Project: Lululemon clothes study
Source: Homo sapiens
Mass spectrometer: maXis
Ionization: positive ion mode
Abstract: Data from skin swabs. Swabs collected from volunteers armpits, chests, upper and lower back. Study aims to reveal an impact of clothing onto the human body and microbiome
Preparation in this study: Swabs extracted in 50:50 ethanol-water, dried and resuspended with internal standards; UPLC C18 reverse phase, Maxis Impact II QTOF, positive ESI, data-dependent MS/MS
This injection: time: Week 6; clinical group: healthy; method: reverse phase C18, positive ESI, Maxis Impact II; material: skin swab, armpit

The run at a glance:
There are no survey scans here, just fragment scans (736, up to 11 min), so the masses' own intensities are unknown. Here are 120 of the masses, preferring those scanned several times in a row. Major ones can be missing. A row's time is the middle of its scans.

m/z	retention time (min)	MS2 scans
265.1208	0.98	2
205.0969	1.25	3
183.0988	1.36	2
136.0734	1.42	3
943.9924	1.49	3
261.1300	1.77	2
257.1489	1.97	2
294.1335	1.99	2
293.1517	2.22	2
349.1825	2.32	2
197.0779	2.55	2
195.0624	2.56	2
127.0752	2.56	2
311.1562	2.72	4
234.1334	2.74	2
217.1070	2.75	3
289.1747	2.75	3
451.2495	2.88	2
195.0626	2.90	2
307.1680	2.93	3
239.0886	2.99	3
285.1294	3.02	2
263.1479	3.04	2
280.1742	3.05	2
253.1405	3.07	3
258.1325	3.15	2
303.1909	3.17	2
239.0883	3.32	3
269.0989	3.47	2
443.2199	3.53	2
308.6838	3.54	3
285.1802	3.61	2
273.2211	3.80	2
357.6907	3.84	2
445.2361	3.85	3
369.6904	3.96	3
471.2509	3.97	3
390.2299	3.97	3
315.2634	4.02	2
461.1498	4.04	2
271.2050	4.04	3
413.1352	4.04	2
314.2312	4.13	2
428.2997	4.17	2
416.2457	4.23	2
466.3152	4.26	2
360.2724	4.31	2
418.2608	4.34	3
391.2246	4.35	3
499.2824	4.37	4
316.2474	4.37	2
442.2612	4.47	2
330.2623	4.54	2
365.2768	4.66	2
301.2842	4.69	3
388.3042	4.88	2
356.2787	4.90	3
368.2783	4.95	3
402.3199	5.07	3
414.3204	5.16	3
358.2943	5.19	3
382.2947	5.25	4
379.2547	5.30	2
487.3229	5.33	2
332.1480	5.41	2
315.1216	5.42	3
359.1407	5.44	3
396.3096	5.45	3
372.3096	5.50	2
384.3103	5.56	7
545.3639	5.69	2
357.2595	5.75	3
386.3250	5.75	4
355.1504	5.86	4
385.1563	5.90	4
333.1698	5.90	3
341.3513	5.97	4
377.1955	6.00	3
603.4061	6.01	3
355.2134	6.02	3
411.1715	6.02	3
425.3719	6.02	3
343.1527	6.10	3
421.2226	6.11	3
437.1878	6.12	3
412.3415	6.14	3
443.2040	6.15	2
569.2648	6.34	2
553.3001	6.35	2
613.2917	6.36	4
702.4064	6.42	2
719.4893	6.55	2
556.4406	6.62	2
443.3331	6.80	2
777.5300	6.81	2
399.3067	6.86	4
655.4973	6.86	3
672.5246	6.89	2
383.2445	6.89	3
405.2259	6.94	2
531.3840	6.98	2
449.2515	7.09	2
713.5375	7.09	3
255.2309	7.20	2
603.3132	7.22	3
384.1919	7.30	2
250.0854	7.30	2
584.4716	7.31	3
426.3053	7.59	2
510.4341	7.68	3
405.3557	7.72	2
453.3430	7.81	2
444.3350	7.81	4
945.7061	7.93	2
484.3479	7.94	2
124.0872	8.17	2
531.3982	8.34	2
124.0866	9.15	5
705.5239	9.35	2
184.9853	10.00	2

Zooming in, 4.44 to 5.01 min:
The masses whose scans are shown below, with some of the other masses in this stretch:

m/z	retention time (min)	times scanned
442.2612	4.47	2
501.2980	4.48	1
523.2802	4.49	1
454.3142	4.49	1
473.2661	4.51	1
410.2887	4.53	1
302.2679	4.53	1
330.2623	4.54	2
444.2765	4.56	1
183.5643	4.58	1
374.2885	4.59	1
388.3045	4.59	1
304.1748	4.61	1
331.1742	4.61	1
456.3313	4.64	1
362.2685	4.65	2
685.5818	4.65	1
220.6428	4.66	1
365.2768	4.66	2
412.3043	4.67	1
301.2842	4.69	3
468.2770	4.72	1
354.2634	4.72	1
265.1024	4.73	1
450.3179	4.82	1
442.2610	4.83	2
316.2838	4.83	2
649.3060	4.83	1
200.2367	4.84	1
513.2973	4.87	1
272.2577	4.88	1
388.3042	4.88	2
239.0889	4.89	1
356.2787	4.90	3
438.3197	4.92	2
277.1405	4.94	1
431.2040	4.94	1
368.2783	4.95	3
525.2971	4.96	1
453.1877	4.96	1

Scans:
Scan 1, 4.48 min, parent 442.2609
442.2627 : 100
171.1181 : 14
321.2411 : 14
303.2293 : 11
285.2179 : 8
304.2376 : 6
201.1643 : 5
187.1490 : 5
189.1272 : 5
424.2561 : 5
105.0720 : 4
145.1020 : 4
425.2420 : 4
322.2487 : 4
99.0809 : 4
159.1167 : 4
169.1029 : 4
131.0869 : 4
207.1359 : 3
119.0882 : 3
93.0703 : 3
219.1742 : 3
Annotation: C23H40NO5S+; most likely C23H39NO5S as [M+H]+. No structure assigned. This scan alone may not settle the call. Confidence 0.79.
Peaks:
  442.2627: precursor
  424.2561: C23H38NO4S+ loss of H2O
  321.2411: C20H33O3+ loss of C3H7NO2S
  303.2293: C20H31O2+ loss of C3H9NO3S
  219.1742: C15H23O+
  207.1359: C13H19O2+
  201.1643: C15H21+
  189.1272: C13H17O+
  187.1490: C14H19+
  171.1181: C13H15+
  159.1167: C12H15+
  145.1020: C11H13+
  131.0869: C10H11+
  119.0882: C6H15S+
  105.0720: C5H13S+
  99.0809: C6H11O+
  93.0703: C7H9+

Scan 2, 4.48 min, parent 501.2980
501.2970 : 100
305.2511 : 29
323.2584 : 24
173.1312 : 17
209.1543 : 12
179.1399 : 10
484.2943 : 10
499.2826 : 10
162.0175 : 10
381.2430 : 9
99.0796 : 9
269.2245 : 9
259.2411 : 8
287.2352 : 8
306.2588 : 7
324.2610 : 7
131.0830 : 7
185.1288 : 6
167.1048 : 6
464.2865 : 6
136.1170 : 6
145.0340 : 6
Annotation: Best ion formula, uncertain: C25H45N2O6S+. Confidence 0.58.
Candidates for C25H44N2O6S [M+H]+, with the chance of each:
  CCCCCCCCCCC=CC=CC(SCC(N)C(=O)NCC(=O)O)C(O)CCCC(=O)O 0.29
  something else 0.71
Peaks:
  501.2970: precursor
  323.2584: C20H35O3+ loss of C5H10N2O3S
  209.1543: C13H21O2+
  185.1288: C9H17N2O2+
  179.1399: C7H19N2O3+
  173.1312: C13H17+
  167.1048: C10H15O2+
  131.0830: C5H11N2O2+
  99.0796: C6H11O+

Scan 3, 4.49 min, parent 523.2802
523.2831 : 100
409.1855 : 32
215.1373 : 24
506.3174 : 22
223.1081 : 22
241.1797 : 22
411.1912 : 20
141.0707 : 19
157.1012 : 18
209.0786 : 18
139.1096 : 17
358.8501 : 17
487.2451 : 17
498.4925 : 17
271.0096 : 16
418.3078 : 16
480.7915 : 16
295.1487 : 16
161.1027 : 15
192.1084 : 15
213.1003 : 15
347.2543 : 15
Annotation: Best ion formula, uncertain: C25H44N2NaO6S+. This ion alone may not settle the call. Confidence 0.65.
Peaks:
  157.1012: C12H13+
  139.1096: C7H16NaO+

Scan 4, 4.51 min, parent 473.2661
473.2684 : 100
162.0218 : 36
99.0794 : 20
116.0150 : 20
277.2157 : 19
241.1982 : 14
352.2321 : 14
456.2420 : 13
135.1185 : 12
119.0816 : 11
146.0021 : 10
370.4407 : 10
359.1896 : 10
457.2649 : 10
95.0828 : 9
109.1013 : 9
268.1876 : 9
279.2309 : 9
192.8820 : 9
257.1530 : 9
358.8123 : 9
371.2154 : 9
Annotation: Losses from the precursor: NH3 to 456.2420. By mass alone: 135.1185 C10H15+. Formula candidates: C23H41N2O6S+ 0.36.

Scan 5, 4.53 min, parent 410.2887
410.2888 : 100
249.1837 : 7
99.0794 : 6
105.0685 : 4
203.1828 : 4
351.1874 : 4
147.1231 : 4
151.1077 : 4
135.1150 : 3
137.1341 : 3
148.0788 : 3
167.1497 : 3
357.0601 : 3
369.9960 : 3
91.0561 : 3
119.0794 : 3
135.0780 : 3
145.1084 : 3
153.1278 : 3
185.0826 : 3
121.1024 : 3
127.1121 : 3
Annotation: C21H41NNaO5+; most likely C21H41NO5 as [M+Na]+. No structure assigned. This ion alone may not settle the call. Confidence 0.84.
Peaks:
  410.2888: precursor
  249.1837: C14H26NaO2+ loss of C7H15NO3
  185.0826: C9H13O4+
  153.1278: C10H17O+
  151.1077: C8H16NaO+
  137.1341: C10H17+
  135.0780: C7H12NaO+
  127.1121: C8H15O+
  121.1024: C9H13+
  99.0794: C6H11O+
  91.0561: C7H7+

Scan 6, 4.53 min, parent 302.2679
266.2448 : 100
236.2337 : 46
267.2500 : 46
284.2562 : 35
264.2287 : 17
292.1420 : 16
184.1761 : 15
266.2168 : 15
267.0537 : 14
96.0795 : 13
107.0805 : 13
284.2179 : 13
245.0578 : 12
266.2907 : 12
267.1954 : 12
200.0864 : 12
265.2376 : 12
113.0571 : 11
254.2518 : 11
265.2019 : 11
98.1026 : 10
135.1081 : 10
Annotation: Best ion formula, uncertain: C17H36NO3+. This scan alone may not settle the call. Some main peaks are unassigned, so the spectrum may be mixed.

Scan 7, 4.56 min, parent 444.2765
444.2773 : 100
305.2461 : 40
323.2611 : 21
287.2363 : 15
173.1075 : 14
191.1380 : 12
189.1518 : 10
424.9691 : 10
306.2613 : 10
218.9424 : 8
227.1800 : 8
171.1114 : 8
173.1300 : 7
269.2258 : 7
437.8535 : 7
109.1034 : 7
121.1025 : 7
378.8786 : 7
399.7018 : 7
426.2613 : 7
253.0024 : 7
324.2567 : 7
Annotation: By mass alone: 121.1025 C9H13+.

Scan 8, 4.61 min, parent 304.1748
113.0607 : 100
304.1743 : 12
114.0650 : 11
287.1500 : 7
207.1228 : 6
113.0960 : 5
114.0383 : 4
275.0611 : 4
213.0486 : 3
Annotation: [M+NH4]+ of C14H22O6; a weak lead is C=C(C)C(=O)OCCOCCOCCOC(=O)C(=C)C or something close to it. Confidence 0.50.
Candidates for C14H22O6 [M+NH4]+, with the chance of each:
  C=C(C)C(=O)OCCOCCOCCOC(=O)C(=C)C 0.37
  CC=CC(=O)OCCOCCOCCOC(=O)C=CC 0.04
  something else 0.59
Peaks:
  304.1743: precursor
  287.1500: C14H23O6+ loss of NH3
  207.1228: C9H19O5+ loss of C5H7NO
  113.0960: C7H13O+ loss of C7H13NO5
  113.0607: C6H9O2+ loss of C8H17NO4

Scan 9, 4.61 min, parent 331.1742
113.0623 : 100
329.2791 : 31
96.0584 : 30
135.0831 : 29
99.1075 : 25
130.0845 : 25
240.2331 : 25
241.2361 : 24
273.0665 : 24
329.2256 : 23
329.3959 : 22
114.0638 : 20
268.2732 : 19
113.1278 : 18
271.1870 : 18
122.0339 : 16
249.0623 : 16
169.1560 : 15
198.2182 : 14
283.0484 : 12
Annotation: Best ion formula, uncertain: C16H27O7+. This ion alone may not settle the call. Some main peaks are unassigned, so the spectrum may be mixed.

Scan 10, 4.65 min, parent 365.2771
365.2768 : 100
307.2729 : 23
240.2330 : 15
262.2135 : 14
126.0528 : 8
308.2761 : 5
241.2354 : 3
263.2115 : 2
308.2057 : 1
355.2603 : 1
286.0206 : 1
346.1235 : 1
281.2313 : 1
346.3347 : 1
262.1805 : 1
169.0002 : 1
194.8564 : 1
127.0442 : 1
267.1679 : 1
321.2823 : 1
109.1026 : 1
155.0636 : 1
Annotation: Likely Lauramidopropyl betaine, CCCCCCCCCCCC(=O)NCCC[N+](C)(C)CC(=O)[O-] or a close isomer (C19H38N2O3, [M+Na]+). Confidence 0.89. Likely class: Carboxylic acids and derivatives.
Peaks:
  365.2768: precursor
  267.1679: C12H24N2NaO3+ loss of C7H14
  262.2135: C15H29NNaO+ loss of C4H9NO2
  262.1805: C14H25NNaO2+ loss of C5H13NO
  240.2330: C15H30NO+ loss of C4H8NNaO2
  126.0528: C4H9NNaO2+
  109.1026: C8H13+

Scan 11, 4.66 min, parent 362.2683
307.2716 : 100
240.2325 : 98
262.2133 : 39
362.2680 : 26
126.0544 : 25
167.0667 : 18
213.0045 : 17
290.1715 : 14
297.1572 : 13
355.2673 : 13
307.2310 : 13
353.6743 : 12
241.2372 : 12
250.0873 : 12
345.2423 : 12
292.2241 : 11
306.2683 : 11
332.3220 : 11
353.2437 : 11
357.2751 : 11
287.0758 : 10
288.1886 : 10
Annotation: Best ion formula, uncertain: C22H36NO3+. Some main peaks are unassigned, so the spectrum may be mixed.

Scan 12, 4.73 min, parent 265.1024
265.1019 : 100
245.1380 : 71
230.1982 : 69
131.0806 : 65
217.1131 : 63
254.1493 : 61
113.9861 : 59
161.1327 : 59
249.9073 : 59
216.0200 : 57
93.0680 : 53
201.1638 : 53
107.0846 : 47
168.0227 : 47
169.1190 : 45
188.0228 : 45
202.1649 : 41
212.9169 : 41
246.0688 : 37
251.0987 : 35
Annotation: Best ion formula, uncertain: C12H18NaO5+. This ion alone may not settle the call. Some main peaks are unassigned, so the spectrum may be mixed.

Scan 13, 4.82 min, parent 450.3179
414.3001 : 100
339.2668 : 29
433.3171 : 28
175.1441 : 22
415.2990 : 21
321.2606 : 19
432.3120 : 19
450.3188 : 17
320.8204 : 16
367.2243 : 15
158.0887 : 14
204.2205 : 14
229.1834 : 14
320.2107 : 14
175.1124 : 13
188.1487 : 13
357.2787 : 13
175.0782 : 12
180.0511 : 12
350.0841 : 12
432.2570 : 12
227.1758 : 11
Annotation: [M+H]+ of C26H43NO5; best candidate, uncertain: glycodeoxycholic acid, CC(CCC(=O)NCC(=O)O)C1CCC2C3CCC4CC(O)CCC4(C)C3CC(O)C12C. Confidence 0.57.
Candidates for C26H43NO5 [M+H]+, with the chance of each:
  glycodeoxycholic acid, CC(CCC(=O)NCC(=O)O)C1CCC2C3CCC4CC(O)CCC4(C)C3CC(O)C12C 0.57
  Glycohyodeoxycholic acid, CC(CCC(=O)NCC(=O)O)C1CCC2C3CC(O)C4CC(O)CCC4(C)C3CCC12C 0.05
  something else 0.38
Peaks:
  450.3188: precursor
  432.3120: C26H42NO4+ loss of H2O
  414.3001: C26H40NO3+ loss of 2 H2O
  357.2787: C24H37O2+ loss of C2H7NO3
  339.2668: C24H35O+
  175.1124: C12H15O+

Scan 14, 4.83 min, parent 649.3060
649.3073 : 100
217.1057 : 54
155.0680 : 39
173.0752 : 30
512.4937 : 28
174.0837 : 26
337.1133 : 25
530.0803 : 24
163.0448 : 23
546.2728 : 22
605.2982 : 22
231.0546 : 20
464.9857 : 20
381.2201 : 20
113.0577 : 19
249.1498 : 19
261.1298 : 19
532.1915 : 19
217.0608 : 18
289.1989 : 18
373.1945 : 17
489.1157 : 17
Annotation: Best ion formula, uncertain: C30H49O15+. This ion alone may not settle the call.

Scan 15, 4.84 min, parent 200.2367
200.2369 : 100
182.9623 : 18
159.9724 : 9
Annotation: Best ion formula, uncertain: C13H30N+. This scan alone may not settle the call.

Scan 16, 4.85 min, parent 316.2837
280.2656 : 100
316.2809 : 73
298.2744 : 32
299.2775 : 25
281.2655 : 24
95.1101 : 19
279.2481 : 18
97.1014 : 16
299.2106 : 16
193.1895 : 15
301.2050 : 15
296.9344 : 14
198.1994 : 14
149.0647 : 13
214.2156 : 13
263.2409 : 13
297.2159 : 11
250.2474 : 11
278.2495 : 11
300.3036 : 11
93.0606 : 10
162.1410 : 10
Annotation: Best ion formula, uncertain: C18H38NO3+.

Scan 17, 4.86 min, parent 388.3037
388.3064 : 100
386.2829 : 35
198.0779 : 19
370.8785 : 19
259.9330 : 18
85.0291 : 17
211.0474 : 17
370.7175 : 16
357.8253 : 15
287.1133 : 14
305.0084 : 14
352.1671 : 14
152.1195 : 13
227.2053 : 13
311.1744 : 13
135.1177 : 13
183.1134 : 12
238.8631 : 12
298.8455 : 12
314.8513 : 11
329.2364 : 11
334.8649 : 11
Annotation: By mass alone: 135.1177 C10H15+, 85.0291 C4H5O2+.

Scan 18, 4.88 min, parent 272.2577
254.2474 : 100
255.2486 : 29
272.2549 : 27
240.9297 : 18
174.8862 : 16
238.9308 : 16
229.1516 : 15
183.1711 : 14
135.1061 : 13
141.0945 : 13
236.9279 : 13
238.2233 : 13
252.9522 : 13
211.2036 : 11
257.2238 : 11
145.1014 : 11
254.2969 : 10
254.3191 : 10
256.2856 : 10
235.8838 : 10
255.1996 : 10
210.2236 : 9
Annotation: Ion formula C16H34NO2+; adduct and structure open. Some main peaks are unassigned, so the spectrum may be mixed.

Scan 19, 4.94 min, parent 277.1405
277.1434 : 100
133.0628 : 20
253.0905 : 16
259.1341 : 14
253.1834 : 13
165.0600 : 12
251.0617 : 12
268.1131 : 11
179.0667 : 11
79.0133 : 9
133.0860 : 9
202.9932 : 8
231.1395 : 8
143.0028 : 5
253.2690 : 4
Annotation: Best ion formula, uncertain: C14H22NaO4+. This ion alone may not settle the call.

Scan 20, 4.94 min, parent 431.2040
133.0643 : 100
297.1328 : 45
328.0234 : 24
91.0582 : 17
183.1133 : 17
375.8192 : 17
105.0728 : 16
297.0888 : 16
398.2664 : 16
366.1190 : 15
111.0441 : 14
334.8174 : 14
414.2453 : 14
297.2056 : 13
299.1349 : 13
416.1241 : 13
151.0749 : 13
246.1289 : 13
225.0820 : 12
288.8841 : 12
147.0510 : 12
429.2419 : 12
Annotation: Ion formula C24H31O7+; adduct and structure open. This scan alone may not settle the call. Some main peaks are unassigned, so the spectrum may be mixed.

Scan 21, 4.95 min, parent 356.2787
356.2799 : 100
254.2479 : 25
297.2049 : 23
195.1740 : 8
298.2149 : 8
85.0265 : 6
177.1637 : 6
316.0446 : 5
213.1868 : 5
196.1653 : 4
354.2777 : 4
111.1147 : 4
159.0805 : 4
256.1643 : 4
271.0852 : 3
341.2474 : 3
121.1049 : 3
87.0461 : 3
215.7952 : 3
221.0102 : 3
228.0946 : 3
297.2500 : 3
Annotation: A weak lead: CAR 13:1, C20H37NO4, [M+H]+. Confidence 0.58.
Peaks:
  356.2799: precursor
  297.2049: C17H29O4+ loss of C3H9N
  254.2479: C16H32NO+ loss of C4H6O3
  213.1868: C13H25O2+ loss of C7H13NO2
  195.1740: C13H23O+ loss of C7H15NO3
  177.1637: C13H21+ loss of C7H17NO4
  159.0805: C11H11O+

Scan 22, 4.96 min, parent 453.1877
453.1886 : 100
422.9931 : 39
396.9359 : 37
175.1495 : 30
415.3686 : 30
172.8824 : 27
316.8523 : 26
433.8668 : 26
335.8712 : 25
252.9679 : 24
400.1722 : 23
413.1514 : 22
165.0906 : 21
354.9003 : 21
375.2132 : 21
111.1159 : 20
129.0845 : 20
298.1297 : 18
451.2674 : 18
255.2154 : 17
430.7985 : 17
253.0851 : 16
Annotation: Ion formula C24H30NaO7+; adduct and structure open. This ion alone may not settle the call. Some main peaks are unassigned, so the spectrum may be mixed.

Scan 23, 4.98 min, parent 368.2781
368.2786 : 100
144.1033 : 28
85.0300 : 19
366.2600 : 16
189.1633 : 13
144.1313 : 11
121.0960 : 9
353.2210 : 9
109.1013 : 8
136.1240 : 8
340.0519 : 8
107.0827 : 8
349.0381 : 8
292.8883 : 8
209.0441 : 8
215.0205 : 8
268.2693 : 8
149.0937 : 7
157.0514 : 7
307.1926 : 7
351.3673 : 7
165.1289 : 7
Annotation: Best ion formula, uncertain: C21H38NO4+.

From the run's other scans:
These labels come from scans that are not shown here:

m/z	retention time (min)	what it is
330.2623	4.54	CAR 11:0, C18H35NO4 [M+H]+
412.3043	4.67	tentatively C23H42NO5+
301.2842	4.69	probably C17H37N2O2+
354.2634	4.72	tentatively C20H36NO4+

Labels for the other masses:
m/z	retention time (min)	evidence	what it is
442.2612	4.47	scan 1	probably C23H39NO5S [M+H]+
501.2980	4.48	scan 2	tentatively C25H45N2O6S+
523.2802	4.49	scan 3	tentatively C25H44N2NaO6S+
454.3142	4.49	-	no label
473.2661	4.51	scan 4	no label
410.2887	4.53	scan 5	probably C21H41NO5 [M+Na]+
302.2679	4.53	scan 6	tentatively C17H36NO3+ (the spectrum may be mixed)
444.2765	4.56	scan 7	no label
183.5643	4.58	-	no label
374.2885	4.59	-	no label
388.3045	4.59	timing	probably [M+H]+ of the molecule that gives 410.2887 (C21H41NO5)
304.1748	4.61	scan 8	tentatively C=C(C)C(=O)OCCOCCOCCOC(=O)C(=C)C or an isomer, C14H22O6 [M+NH4]+, usually a lab contaminant
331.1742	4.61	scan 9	tentatively C16H27O7+ (the spectrum may be mixed)
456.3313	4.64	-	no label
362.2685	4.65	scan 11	tentatively C22H36NO3+ (the spectrum may be mixed)
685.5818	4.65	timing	probably [2M+H]+ of the molecule that gives 365.2768 (likely Lauramidopropyl betaine or an isomer), usually a lab contaminant
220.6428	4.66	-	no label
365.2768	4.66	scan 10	likely Lauramidopropyl betaine or an isomer, C19H38N2O3 [M+Na]+, usually a lab contaminant
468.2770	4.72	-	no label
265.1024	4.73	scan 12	tentatively C12H18NaO5+ (the spectrum may be mixed)
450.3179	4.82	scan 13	tentatively glycodeoxycholic acid, C26H43NO5 [M+H]+
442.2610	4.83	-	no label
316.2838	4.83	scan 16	tentatively C18H38NO3+
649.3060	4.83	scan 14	tentatively C30H49O15+
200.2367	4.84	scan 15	tentatively C13H30N+
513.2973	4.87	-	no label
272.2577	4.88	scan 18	probably C16H34NO2+ (the spectrum may be mixed)
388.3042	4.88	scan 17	no label
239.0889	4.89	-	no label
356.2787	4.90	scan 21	tentatively CAR 13:1, C20H37NO4 [M+H]+
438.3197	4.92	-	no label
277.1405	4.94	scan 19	tentatively C14H22NaO4+
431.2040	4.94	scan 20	probably C24H31O7+ (the spectrum may be mixed)
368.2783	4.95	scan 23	tentatively C21H38NO4+
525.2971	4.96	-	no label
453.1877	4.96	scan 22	probably C24H30NaO7+ (the spectrum may be mixed)

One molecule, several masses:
- At 4.53 min, 2 masses probably come from one molecule, C21H41NO5: 410.2887 [M+Na]+ and 388.3045 [M+H]+.
- At 4.66 min, 2 masses probably come from one molecule, likely Lauramidopropyl betaine or an isomer (C19H38N2O3), usually a lab contaminant: 365.2768 [M+Na]+ and 685.5818 [2M+H]+.